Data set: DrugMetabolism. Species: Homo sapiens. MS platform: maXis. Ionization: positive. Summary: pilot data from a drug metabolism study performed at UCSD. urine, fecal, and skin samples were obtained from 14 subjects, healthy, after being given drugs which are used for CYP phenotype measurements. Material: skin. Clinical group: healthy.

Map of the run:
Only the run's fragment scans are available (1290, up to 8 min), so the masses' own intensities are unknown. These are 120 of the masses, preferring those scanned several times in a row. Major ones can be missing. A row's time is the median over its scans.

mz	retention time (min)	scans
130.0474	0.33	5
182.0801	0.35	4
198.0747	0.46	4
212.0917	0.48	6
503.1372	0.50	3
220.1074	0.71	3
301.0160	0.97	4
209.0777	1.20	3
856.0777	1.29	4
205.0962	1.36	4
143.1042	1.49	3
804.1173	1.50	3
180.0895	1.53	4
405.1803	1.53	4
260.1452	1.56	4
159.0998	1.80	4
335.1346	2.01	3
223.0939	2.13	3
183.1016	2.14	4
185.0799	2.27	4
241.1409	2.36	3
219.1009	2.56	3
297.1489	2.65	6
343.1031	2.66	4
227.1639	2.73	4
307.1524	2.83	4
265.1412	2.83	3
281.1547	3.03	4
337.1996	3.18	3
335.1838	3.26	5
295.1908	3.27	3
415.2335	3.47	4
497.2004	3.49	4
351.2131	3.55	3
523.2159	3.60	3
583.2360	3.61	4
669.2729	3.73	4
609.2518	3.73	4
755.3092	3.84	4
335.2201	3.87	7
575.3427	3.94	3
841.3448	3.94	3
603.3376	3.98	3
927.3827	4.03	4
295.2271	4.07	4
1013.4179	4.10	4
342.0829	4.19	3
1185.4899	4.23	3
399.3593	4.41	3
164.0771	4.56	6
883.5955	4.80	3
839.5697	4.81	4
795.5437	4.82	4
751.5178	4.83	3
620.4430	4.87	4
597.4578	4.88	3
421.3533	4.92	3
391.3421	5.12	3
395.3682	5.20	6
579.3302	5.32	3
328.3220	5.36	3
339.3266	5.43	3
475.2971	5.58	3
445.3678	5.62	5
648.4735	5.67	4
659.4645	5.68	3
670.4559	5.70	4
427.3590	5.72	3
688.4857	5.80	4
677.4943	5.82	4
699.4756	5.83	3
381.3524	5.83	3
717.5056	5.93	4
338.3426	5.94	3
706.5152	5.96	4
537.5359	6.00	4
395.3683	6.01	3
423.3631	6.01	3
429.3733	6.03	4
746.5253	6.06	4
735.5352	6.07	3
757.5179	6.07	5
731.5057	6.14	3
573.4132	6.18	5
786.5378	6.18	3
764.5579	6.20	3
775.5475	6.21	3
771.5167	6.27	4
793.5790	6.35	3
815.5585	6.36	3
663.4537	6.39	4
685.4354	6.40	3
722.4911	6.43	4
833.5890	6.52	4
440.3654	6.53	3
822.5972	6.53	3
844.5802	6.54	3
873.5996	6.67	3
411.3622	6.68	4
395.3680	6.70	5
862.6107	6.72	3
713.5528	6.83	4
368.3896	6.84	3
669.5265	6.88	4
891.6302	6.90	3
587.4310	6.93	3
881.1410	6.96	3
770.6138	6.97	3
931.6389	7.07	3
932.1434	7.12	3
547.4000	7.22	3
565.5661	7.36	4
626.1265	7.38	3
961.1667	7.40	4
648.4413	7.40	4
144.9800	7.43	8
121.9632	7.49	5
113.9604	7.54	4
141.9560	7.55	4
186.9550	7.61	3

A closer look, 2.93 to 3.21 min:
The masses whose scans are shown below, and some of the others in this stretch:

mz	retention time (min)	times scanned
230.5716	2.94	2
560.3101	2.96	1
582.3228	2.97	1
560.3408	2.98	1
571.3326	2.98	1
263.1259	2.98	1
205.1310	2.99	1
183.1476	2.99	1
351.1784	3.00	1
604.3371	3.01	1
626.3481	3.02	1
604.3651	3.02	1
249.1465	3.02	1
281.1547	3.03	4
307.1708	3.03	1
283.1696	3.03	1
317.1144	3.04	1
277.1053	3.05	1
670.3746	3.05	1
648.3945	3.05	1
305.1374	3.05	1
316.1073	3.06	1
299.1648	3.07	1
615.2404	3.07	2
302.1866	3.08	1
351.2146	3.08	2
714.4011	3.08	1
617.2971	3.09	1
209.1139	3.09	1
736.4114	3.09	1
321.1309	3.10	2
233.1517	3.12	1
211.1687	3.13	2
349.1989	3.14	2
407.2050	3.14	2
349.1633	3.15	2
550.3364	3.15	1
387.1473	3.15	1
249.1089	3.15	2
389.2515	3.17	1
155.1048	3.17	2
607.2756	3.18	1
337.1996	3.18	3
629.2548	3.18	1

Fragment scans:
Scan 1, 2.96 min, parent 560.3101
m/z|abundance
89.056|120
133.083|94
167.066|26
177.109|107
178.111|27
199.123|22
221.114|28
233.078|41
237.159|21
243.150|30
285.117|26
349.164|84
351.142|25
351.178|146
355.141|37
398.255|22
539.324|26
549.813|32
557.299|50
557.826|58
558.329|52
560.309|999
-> Tentative composition C27H46NO11+. This scan alone may not settle the call.

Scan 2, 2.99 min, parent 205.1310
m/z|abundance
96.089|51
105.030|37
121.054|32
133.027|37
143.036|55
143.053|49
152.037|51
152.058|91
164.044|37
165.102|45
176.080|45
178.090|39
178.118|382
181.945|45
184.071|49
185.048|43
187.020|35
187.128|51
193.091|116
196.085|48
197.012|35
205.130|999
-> Composition C10H18N2NaO+; not identified further. This scan alone may not settle the call.

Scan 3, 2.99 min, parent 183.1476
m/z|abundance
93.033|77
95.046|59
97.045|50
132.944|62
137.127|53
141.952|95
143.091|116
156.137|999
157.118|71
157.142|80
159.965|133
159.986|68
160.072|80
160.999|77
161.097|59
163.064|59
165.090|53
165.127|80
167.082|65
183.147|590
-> C10H19N2O+; most likely C10H18N2O as [M+H]+. No structure assigned. (p = 0.76).
Fragment ions: m/z 183.147 precursor; m/z 156.137 C9H18NO+ (loss of HCN); m/z 93.033 C6H5O+

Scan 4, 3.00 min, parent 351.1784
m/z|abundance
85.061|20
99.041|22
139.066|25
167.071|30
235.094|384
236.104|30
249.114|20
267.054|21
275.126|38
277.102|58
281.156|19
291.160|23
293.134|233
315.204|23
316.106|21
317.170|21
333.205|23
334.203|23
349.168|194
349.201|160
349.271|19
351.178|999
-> Tentative composition C17H28NaO6+. This spectrum alone may not be enough to confirm it. (p = 0.60).
Fragment ions: m/z 351.178 precursor; m/z 291.160 C17H23O4+; m/z 277.102 C13H18NaO5+ (loss of C4H10O); m/z 235.094 C11H16NaO4+; m/z 167.071 C9H11O3+; m/z 99.041 C3H8NaO2+

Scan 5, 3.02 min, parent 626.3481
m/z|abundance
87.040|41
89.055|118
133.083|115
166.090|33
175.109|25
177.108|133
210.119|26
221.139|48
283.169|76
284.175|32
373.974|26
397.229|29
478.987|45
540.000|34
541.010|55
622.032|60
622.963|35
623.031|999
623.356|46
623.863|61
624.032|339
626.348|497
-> Tentative composition C32H52NO11+. This scan alone may not settle the call. Some main peaks are unassigned, so the spectrum may be mixed.

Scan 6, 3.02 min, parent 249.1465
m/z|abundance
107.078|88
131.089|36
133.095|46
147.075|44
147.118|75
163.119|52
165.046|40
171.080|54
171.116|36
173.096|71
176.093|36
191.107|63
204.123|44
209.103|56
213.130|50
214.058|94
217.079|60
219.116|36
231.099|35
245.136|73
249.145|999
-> Tentative composition C13H22NaO3+. Another ion of the same compound would help confirm this.

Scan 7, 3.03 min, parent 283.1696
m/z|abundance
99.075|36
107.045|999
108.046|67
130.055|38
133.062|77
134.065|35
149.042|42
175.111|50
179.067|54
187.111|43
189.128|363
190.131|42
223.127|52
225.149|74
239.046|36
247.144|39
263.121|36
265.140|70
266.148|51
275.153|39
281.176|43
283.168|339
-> Tentative composition C19H23O2+. Some main peaks are unassigned, so the spectrum may be mixed.

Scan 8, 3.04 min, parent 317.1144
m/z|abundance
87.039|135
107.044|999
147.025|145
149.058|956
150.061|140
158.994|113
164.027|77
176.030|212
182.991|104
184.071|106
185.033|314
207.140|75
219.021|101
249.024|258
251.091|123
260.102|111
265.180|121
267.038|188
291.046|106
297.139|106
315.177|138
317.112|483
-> Tentative composition C19H18NaO3+. Another ion of the same compound would help confirm this. Some main peaks are unassigned, so the spectrum may be mixed.

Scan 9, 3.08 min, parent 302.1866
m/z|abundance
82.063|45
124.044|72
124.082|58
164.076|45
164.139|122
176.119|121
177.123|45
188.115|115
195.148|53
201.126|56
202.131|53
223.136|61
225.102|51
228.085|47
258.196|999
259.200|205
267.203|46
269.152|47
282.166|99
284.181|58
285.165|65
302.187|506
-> Tentative formulas, best first: C17H24N3O2+ 0.46; C15H29NO3P+ 0.24. Neutral losses: CO2 to 258.196.

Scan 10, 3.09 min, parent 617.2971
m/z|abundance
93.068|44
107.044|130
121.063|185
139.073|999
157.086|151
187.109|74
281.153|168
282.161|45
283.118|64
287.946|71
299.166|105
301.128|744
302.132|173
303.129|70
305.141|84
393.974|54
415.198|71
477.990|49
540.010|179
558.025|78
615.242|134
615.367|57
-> Tentative composition C33H45O11+.

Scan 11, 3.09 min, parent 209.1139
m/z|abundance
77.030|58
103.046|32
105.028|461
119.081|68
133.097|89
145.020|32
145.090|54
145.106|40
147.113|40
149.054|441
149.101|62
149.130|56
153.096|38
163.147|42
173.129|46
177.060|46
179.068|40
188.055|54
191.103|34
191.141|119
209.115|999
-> Tentative composition C10H18NaO3+. This scan alone may not settle the call.

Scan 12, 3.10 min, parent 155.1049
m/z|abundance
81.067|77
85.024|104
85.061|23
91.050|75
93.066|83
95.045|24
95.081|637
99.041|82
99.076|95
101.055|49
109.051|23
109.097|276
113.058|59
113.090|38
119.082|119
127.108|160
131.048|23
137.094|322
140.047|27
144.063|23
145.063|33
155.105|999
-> Tentative composition C9H15O2+. This scan alone may not settle the call.

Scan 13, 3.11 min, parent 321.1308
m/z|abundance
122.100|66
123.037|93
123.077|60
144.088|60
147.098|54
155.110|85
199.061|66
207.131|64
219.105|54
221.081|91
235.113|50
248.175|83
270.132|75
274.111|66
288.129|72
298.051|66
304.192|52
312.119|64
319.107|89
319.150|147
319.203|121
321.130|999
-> Tentative composition C12H21N2O8+. This spectrum alone may not be enough to confirm it.

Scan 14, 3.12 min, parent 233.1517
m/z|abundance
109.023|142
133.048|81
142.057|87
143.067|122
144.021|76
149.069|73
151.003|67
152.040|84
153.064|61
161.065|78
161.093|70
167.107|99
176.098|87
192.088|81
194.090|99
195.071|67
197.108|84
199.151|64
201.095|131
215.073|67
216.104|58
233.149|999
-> Composition C13H22NaO2+; not identified further. Another ion of the same compound would help confirm this.

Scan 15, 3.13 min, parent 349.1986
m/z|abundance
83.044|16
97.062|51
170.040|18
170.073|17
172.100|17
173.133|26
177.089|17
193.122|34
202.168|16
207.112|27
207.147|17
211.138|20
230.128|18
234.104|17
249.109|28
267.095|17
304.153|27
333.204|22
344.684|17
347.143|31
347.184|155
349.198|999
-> Composition C20H29O5+; not identified further. This scan alone may not settle the call.

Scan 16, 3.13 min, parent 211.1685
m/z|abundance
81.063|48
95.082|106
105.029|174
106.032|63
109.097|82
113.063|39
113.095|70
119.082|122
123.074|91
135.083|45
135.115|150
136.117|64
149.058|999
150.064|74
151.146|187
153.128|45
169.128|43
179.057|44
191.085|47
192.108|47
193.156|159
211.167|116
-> Tentative composition C13H23O2+. Some main peaks are unassigned, so the spectrum may be mixed.

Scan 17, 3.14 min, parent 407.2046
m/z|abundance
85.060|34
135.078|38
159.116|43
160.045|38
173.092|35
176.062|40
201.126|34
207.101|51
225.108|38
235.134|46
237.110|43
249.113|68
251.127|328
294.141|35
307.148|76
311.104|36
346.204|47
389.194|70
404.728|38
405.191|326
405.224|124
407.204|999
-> Tentative composition C22H31O7+. This scan alone may not settle the call.

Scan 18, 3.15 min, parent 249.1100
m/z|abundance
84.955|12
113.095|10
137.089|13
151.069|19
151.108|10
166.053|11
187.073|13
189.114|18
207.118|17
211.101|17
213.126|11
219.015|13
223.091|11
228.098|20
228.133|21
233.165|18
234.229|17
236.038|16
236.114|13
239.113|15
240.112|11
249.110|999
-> Composition C12H18NaO4+; not identified further. Another ion of the same compound would help confirm this.

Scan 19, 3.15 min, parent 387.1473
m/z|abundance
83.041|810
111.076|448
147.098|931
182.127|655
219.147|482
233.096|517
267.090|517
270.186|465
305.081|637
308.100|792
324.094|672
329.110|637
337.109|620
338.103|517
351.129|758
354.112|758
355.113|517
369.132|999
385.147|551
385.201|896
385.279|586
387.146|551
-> Tentative composition C21H23O7+. This scan alone may not settle the call. Some main peaks are unassigned, so the spectrum may be mixed.

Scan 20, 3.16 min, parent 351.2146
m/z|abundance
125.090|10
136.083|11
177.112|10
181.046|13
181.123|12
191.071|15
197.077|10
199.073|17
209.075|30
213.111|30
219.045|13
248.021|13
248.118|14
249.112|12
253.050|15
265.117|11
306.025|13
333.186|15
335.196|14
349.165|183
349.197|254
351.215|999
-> Tentative composition C20H31O5+. This scan alone may not settle the call.

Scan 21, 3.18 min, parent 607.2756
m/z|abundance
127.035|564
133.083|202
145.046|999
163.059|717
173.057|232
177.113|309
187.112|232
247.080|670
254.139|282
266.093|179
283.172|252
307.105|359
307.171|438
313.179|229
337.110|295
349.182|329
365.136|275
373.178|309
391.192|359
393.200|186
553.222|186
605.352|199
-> C31H43O12+; most likely C31H42O12 as [M+H]+. No structure assigned. This scan alone may not settle the call. (p = 0.89).
Fragment ions: m/z 553.222 C27H37O12+ (loss of C4H6); m/z 391.192 C18H31O9+; m/z 337.110 C13H21O10+; m/z 313.179 C20H25O3+; m/z 283.172 C12H27O7+; m/z 247.080 C10H15O7+; m/z 187.112 C13H15O+; m/z 177.113 C8H17O4+; m/z 163.059 C6H11O5+

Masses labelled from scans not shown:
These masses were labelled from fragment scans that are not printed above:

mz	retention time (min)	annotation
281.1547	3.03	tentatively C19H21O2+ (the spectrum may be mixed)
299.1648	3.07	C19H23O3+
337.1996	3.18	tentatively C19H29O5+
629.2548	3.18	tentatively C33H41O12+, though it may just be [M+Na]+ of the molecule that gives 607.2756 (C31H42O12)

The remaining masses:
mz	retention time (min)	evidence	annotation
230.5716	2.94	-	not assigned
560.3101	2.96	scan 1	tentatively C27H46NO11+
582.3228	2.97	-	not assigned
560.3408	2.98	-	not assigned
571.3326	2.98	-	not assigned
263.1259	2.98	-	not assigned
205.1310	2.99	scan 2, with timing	probably [M+Na]+ of the molecule that gives 183.1476 (C10H18N2O)
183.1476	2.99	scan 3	probably C10H18N2O [M+H]+
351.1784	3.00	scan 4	tentatively C17H28NaO6+
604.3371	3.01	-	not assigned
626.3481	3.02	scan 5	tentatively C32H52NO11+ (the spectrum may be mixed)
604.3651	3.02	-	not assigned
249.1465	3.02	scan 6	tentatively C13H22NaO3+
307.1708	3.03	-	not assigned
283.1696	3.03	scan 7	tentatively C19H23O2+ (the spectrum may be mixed)
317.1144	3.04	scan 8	tentatively C19H18NaO3+ (the spectrum may be mixed)
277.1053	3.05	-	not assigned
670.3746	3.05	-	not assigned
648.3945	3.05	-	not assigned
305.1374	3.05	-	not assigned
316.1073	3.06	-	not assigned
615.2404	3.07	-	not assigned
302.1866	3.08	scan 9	not assigned
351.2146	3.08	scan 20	tentatively C20H31O5+
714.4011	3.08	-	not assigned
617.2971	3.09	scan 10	tentatively C33H45O11+
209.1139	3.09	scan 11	tentatively C10H18NaO3+
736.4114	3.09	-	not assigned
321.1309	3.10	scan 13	tentatively C12H21N2O8+
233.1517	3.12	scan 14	probably C13H22NaO2+
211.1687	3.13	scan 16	tentatively C13H23O2+ (the spectrum may be mixed)
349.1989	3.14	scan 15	probably C20H29O5+
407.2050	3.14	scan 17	tentatively C22H31O7+
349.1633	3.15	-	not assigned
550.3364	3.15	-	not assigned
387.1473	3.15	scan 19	tentatively C21H23O7+ (the spectrum may be mixed)
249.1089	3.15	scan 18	probably C12H18NaO4+
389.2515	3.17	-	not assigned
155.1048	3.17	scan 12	tentatively C9H15O2+
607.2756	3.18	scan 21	probably C31H42O12 [M+H]+

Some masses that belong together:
- At 2.99 min, 2 masses probably come from one molecule, C10H18N2O: 183.1476 [M+H]+ and 205.1310 [M+Na]+.